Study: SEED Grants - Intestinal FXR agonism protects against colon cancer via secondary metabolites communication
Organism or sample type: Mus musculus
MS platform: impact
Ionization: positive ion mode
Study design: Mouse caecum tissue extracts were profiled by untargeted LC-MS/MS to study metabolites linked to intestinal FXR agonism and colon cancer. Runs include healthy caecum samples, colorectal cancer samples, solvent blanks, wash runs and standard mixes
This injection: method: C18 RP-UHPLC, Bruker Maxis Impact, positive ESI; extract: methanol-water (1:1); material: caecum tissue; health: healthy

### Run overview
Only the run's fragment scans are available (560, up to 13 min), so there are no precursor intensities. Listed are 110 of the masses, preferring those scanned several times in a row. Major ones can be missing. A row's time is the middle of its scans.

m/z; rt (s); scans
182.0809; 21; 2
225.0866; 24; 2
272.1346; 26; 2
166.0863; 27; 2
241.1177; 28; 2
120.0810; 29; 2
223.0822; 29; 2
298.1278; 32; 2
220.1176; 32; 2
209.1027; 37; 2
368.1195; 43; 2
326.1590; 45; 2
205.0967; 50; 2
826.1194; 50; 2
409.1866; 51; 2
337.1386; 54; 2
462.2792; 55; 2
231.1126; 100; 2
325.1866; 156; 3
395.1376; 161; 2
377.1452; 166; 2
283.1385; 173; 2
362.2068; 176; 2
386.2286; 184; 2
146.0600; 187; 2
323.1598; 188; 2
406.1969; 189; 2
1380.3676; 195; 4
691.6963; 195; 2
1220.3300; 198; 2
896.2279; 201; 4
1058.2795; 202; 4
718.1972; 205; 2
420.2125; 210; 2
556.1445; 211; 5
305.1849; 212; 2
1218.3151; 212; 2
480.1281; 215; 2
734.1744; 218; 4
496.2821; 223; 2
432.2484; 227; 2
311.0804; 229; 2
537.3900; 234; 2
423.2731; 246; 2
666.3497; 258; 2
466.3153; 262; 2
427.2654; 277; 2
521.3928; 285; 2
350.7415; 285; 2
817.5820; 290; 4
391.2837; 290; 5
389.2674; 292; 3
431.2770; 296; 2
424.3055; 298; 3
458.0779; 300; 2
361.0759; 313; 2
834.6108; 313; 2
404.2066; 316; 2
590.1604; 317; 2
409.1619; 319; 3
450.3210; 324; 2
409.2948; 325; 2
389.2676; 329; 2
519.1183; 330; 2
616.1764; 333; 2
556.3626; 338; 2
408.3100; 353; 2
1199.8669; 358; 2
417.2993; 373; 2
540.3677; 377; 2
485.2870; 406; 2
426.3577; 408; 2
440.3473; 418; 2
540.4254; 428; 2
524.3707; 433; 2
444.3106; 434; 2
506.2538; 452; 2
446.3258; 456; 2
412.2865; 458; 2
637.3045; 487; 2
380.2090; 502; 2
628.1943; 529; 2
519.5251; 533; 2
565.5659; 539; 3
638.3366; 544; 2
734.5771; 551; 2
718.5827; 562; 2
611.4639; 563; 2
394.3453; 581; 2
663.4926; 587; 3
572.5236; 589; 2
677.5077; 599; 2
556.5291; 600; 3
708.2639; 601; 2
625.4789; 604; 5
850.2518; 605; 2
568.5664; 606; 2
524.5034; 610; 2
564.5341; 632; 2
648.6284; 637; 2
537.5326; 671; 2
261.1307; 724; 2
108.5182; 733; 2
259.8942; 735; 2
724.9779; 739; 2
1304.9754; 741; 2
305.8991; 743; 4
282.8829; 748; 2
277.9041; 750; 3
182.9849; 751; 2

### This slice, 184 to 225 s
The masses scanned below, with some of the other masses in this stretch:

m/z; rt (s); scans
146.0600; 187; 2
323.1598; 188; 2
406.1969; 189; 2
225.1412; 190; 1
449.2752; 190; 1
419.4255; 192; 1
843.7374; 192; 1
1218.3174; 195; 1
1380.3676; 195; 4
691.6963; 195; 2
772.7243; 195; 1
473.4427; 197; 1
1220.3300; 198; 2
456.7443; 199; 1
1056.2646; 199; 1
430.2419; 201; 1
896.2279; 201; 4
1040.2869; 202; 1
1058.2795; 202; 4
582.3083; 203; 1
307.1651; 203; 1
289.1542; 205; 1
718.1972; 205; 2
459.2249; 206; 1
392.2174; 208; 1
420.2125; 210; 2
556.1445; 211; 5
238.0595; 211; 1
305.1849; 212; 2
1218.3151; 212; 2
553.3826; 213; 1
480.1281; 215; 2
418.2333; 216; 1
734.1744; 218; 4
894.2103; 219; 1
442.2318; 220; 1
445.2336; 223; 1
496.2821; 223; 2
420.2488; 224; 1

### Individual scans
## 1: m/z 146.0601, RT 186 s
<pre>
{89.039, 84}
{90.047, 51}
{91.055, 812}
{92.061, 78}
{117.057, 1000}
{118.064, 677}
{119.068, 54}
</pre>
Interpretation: Ion formula C9H8NO+; adduct and structure open. Confidence 0.98. Class: Indoles and derivatives. This scan alone may not settle the call.
Peaks: m/z 89.039 C7H5+ (loss of C2H3NO); m/z 91.055 C7H7+ (loss of C2HNO); m/z 117.057 C8H7N+•; m/z 118.064 C8H8N+ (loss of CO)

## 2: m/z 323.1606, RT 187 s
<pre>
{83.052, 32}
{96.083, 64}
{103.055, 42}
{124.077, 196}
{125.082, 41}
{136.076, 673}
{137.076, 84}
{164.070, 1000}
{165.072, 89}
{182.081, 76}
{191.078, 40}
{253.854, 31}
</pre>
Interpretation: Ion formula C16H23N2O5+; adduct and structure open. This scan alone may not settle the call. Confidence 0.92.
Peaks: m/z 136.076 C8H10NO+; m/z 164.070 C9H10NO2+; m/z 182.081 C9H12NO3+

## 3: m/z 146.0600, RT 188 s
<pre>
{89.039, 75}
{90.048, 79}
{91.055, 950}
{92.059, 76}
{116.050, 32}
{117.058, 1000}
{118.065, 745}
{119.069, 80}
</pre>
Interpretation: Ion formula C9H8NO+; adduct and structure open. Confidence 1.00.
Peaks: m/z 89.039 C7H5+ (loss of C2H3NO); m/z 117.058 C8H7N+•; m/z 118.065 C8H8N+ (loss of CO)

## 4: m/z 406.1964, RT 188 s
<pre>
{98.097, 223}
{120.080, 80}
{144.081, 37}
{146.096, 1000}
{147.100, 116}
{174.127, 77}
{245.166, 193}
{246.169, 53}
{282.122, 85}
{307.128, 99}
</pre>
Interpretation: Ion formula probably C20H28N3O6+. Confidence 0.62.
Peaks: m/z 98.097 C6H12N+; m/z 120.080 C8H10N+; m/z 146.096 C10H12N+; m/z 174.127 C12H16N+; m/z 307.128 C15H19N2O5+ (loss of C5H9NO)

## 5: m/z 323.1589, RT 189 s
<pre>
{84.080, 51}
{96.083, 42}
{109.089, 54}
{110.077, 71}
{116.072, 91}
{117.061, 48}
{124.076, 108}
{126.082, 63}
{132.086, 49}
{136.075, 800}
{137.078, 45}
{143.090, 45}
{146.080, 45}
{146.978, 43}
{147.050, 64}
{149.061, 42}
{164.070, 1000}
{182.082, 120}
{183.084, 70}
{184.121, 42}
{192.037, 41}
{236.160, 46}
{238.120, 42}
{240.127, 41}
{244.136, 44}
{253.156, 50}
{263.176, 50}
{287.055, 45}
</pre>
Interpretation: Ion formula probably C16H23N2O5+. Confidence 0.54.
Peaks: m/z 84.080 C5H10N+; m/z 124.076 C7H10NO+; m/z 136.075 C8H10NO+; m/z 164.070 C9H10NO2+

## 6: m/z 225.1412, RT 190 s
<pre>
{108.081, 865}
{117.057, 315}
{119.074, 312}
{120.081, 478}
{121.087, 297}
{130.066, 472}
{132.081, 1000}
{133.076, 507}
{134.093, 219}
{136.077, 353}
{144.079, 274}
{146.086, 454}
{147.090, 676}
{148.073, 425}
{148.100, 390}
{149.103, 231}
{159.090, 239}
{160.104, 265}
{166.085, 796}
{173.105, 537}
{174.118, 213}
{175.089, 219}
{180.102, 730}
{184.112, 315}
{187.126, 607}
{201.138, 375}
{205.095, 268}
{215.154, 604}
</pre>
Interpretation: By mass alone: 132.081 C9H10N+, 120.081 C8H10N+, 108.081 C7H10N+. Possible markers: 120.081 (phenylalanine immonium).

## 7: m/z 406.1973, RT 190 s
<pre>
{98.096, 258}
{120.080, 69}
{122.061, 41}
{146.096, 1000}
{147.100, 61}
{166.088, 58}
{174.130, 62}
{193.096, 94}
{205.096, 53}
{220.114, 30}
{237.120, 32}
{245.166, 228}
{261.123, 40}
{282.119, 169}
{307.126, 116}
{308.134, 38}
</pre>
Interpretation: Ion formula probably C20H28N3O6+. Confidence 0.62.
Peaks: m/z 98.096 C6H12N+; m/z 120.080 C8H10N+; m/z 122.061 C7H8NO+; m/z 146.096 C10H12N+; m/z 193.096 C10H13N2O2+; m/z 205.096 C11H13N2O2+

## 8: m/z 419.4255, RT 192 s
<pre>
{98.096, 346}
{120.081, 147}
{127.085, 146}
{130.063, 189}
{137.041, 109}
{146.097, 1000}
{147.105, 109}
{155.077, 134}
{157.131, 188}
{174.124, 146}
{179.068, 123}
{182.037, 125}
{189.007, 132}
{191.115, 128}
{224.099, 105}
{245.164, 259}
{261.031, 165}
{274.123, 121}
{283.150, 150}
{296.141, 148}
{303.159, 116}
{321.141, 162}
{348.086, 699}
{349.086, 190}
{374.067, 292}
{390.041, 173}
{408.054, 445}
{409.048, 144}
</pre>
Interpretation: By mass alone: 174.124 C7H16N3O2+, 146.097 C10H12N+, 120.081 C8H10N+, 98.096 C6H12N+.

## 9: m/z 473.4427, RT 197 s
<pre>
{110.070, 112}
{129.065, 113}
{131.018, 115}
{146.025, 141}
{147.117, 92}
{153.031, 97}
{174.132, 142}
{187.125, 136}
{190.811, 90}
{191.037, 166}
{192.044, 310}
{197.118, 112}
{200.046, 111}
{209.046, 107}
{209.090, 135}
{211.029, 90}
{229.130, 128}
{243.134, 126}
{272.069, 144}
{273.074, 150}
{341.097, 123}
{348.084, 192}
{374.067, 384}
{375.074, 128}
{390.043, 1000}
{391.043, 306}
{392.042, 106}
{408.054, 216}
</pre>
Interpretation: By mass alone: 147.117 C11H15+, 129.065 C5H9N2O2+.

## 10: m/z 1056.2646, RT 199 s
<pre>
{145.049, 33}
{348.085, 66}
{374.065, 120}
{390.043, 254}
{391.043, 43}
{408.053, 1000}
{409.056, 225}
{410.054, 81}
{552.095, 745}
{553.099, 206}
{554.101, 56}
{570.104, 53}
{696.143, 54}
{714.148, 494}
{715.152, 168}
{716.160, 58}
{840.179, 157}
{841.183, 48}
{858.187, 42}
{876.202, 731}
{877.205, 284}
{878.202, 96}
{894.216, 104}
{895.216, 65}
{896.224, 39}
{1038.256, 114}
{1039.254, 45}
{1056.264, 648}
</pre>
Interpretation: Losses from the precursor: H2O to 1038.256, C6H10O5 to 894.216, C6H12O6 to 876.202.

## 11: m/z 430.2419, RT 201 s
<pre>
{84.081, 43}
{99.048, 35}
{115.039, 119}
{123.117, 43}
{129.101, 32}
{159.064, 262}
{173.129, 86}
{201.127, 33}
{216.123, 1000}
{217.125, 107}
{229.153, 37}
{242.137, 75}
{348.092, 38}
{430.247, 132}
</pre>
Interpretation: Likely COC(=O)CCC(=O)OCCN1C(C)(C)CC(OC(=O)CCC(=O)OC)CC1(C)C (C21H35NO8, [M+H]+). Confidence 0.75.
Ranked candidates for C21H35NO8 [M+H]+: 0.75 COC(=O)CCC(=O)OCCN1C(C)(C)CC(OC(=O)CCC(=O)OC)CC1(C)C; 0.25 something else
Peaks: m/z 84.081 C5H10N+ tetrahydropyridinium (piperidine type); m/z 115.039 C5H7O3+ (*C(=O)CCC(=O)OC); m/z 123.117 C9H15+; m/z 159.064 C7H11O4+ (*CCOC(=O)CCC(=O)OC); m/z 216.123 C10H18NO4+; m/z 242.137 C12H20NO4+; m/z 430.247 C21H36NO8+ (precursor)

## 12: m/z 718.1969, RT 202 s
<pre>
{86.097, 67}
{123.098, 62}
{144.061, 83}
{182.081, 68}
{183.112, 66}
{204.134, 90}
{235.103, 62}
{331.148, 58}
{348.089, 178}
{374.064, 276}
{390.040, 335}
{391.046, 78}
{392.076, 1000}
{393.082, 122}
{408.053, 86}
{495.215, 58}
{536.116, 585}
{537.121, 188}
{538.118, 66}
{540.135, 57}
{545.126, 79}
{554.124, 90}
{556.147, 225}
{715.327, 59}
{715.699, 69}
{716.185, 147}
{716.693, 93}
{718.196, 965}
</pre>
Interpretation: Losses from the precursor: C6H10O5 to 556.147. By mass alone: 86.097 C5H12N+.

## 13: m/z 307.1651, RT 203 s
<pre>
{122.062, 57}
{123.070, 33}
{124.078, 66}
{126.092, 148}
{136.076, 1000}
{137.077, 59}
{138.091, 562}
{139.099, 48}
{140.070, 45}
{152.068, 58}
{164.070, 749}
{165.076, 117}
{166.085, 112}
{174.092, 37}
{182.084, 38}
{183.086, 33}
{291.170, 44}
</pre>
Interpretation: Ion formula probably C16H23N2O4+. Another ion of the same compound would help confirm this. Confidence 0.59.
Peaks: m/z 126.092 C7H12NO+; m/z 136.076 C8H10NO+; m/z 138.091 C8H12NO+; m/z 140.070 C7H10NO2+; m/z 164.070 C9H10NO2+; m/z 166.085 C9H12NO2+

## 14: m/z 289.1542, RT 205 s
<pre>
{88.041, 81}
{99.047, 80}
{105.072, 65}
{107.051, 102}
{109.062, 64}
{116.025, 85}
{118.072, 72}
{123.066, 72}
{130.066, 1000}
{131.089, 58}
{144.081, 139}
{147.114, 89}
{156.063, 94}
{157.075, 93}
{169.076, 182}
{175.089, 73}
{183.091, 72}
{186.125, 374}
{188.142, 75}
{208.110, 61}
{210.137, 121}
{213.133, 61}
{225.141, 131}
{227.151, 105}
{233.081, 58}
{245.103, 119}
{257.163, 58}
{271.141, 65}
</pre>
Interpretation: C16H21N2O3+; most likely C16H20N2O3 as [M+H]+. No structure assigned. Confidence 0.82.
Peaks: m/z 130.066 C9H8N+; m/z 144.081 C10H10N+; m/z 157.075 C10H9N2+; m/z 169.076 C11H9N2+; m/z 183.091 C12H11N2+; m/z 245.103 C14H15NO3+•

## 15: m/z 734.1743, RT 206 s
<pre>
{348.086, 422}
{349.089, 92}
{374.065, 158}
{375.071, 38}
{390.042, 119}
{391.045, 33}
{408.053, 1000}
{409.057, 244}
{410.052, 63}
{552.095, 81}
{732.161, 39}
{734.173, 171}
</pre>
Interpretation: Tentative formulas, best first: C27H37NNaO21+, score 0.28.

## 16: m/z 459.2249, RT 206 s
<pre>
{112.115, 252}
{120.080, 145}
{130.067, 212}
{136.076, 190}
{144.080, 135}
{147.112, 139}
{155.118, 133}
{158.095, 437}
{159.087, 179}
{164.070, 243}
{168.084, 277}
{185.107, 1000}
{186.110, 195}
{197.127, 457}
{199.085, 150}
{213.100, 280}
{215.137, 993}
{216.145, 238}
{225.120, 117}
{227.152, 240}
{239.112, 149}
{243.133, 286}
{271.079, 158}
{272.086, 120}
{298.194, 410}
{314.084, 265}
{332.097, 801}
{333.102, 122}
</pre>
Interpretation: By mass alone: 155.118 C8H15N2O+, 147.112 C6H15N2O2+, 144.080 C10H10N+, 136.076 C8H10NO+, 120.080 C8H10N+. Possible markers: 136.076 (tyrosine immonium).

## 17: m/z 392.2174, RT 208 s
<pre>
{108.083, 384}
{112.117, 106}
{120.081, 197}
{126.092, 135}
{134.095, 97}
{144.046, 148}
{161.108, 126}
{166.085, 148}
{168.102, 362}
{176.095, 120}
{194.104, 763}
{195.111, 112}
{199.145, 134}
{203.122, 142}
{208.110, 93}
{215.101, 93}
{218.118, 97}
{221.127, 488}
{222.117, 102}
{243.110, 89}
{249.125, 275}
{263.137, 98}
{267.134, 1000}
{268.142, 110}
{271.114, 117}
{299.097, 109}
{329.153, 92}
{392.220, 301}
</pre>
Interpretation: Ion formula probably C20H30N3O5+. This spectrum alone may not be enough to confirm it. Confidence 0.63.
Ranked candidates for C20H29N3O5 [M+H]+: 0.08 Tyr-Ile-Pro, CCC(C)C(NC(=O)C(N)Cc1ccc(O)cc1)C(=O)N1CCCC1C(=O)O; 0.06 Leu-Tyr-Pro, CC(C)CC(N)C(=O)NC(Cc1ccc(O)cc1)C(=O)N1CCCC1C(=O)O; 0.04 Tyr-Leu-Pro, CC(C)CC(NC(=O)C(N)Cc1ccc(O)cc1)C(=O)N1CCCC1C(=O)O; 0.82 something else
Peaks: m/z 120.081 C8H10N+; m/z 126.092 C7H12NO+; m/z 134.095 C9H12N+; m/z 161.108 C10H13N2+; m/z 168.102 C9H14NO2+; m/z 176.095 C10H12N2O+•; m/z 194.104 C10H14N2O2+•; m/z 199.145 C10H19N2O2+; m/z 218.118 C13H16NO2+; m/z 221.127 C12H17N2O2+; m/z 267.134 C13H19N2O4+; m/z 268.142 C13H20N2O4+•; m/z 392.220 C20H30N3O5+ (precursor)

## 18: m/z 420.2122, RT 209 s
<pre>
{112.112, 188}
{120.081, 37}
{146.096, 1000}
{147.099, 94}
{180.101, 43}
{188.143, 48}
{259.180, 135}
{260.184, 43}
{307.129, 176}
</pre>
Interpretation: Ion formula probably C21H30N3O6+. Confidence 0.52.
Peaks: m/z 112.112 C7H14N+; m/z 146.096 C10H12N+; m/z 180.101 C10H14NO2+; m/z 188.143 C13H18N+; m/z 259.180 C16H23N2O+; m/z 307.129 C15H19N2O5+

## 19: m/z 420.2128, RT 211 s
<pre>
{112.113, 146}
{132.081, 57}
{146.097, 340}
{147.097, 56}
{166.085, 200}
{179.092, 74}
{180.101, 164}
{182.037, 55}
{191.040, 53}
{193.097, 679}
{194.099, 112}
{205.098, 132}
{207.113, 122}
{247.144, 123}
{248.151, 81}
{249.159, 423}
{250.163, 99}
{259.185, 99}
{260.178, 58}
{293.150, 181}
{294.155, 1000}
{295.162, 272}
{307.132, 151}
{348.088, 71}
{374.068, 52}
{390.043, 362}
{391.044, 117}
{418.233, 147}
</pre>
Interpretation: By mass alone: 146.097 C10H12N+, 132.081 C9H10N+.

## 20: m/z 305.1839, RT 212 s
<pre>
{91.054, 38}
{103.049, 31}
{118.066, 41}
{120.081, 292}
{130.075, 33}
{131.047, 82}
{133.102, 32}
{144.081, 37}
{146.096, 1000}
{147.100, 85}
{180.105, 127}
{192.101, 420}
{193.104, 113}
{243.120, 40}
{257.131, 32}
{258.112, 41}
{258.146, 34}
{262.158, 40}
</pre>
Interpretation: C17H25N2O3+; most likely C17H24N2O3 as [M+H]+. No structure assigned. This scan alone may not settle the call. Confidence 0.74.
Peaks: m/z 120.081 C8H10N+; m/z 146.096 C10H12N+

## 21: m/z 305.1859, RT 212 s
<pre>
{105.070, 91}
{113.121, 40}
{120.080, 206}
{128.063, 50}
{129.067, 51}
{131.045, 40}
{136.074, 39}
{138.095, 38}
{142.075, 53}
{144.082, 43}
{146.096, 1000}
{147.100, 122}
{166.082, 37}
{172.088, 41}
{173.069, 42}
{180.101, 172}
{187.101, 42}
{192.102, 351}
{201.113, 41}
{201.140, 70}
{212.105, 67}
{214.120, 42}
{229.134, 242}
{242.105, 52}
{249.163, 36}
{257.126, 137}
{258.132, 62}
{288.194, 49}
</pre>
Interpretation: Ion formula probably C17H25N2O3+. Confidence 0.56.
Peaks: m/z 105.070 C8H9+; m/z 120.080 C8H10N+; m/z 131.045 C4H7N2O3+; m/z 146.096 C10H12N+; m/z 180.101 C10H14NO2+; m/z 192.102 C11H14NO2+; m/z 229.134 C14H17N2O+ (loss of C3H8O2)

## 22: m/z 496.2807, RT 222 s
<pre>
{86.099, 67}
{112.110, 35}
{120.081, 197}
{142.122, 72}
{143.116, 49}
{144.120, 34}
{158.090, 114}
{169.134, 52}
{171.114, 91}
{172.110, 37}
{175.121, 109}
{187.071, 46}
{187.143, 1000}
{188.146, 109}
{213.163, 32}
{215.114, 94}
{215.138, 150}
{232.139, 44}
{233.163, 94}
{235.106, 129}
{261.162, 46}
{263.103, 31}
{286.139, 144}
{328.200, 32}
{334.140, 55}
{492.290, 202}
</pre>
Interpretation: Ion formula probably C28H38N3O5+. Confidence 0.66.
Ranked candidates for C28H37N3O5 [M+H]+: 0.40 CCOC(=O)c1c(C)n(Cc2ccccc2)c2ccc(OCC(O)CN3CCN(CCO)CC3)cc12; 0.60 something else
Peaks: m/z 120.081 C8H10N+; m/z 142.122 C8H16NO+; m/z 169.134 C9H17N2O+; m/z 187.071 C7H11N2O4+; m/z 187.143 C9H19N2O2+; m/z 215.138 C10H19N2O3+; m/z 235.106 C12H15N2O3+; m/z 286.139 C12H20N3O5+; m/z 334.140 C16H20N3O5+

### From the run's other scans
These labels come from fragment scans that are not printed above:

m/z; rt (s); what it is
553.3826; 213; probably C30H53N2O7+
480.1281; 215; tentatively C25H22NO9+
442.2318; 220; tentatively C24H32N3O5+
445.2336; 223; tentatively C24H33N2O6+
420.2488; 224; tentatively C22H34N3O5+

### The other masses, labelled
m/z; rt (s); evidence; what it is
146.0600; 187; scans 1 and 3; probably C9H8NO+
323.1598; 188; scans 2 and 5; probably C16H23N2O5+
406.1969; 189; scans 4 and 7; tentatively C20H28N3O6+
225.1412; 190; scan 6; unknown
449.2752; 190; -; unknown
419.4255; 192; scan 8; unknown
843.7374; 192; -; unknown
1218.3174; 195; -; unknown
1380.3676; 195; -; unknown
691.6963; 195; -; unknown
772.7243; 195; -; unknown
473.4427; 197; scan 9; unknown
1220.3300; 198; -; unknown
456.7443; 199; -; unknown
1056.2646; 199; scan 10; unknown
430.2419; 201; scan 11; likely COC(=O)CCC(=O)OCCN1C(C)(C)CC(OC(=O)CCC(=O)OC)CC1(C)C, C21H35NO8 [M+H]+, usually a lab contaminant
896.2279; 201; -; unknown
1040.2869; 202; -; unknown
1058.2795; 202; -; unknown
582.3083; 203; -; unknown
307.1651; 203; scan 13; tentatively C16H23N2O4+
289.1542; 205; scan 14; probably C16H20N2O3 [M+H]+
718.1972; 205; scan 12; unknown
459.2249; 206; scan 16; unknown
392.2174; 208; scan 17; tentatively C20H30N3O5+
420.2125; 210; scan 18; tentatively C21H30N3O6+
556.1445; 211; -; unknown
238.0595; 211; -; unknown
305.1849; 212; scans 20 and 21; probably C17H24N2O3 [M+H]+
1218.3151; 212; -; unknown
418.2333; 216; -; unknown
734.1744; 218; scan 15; unknown
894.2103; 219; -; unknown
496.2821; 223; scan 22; tentatively C28H38N3O5+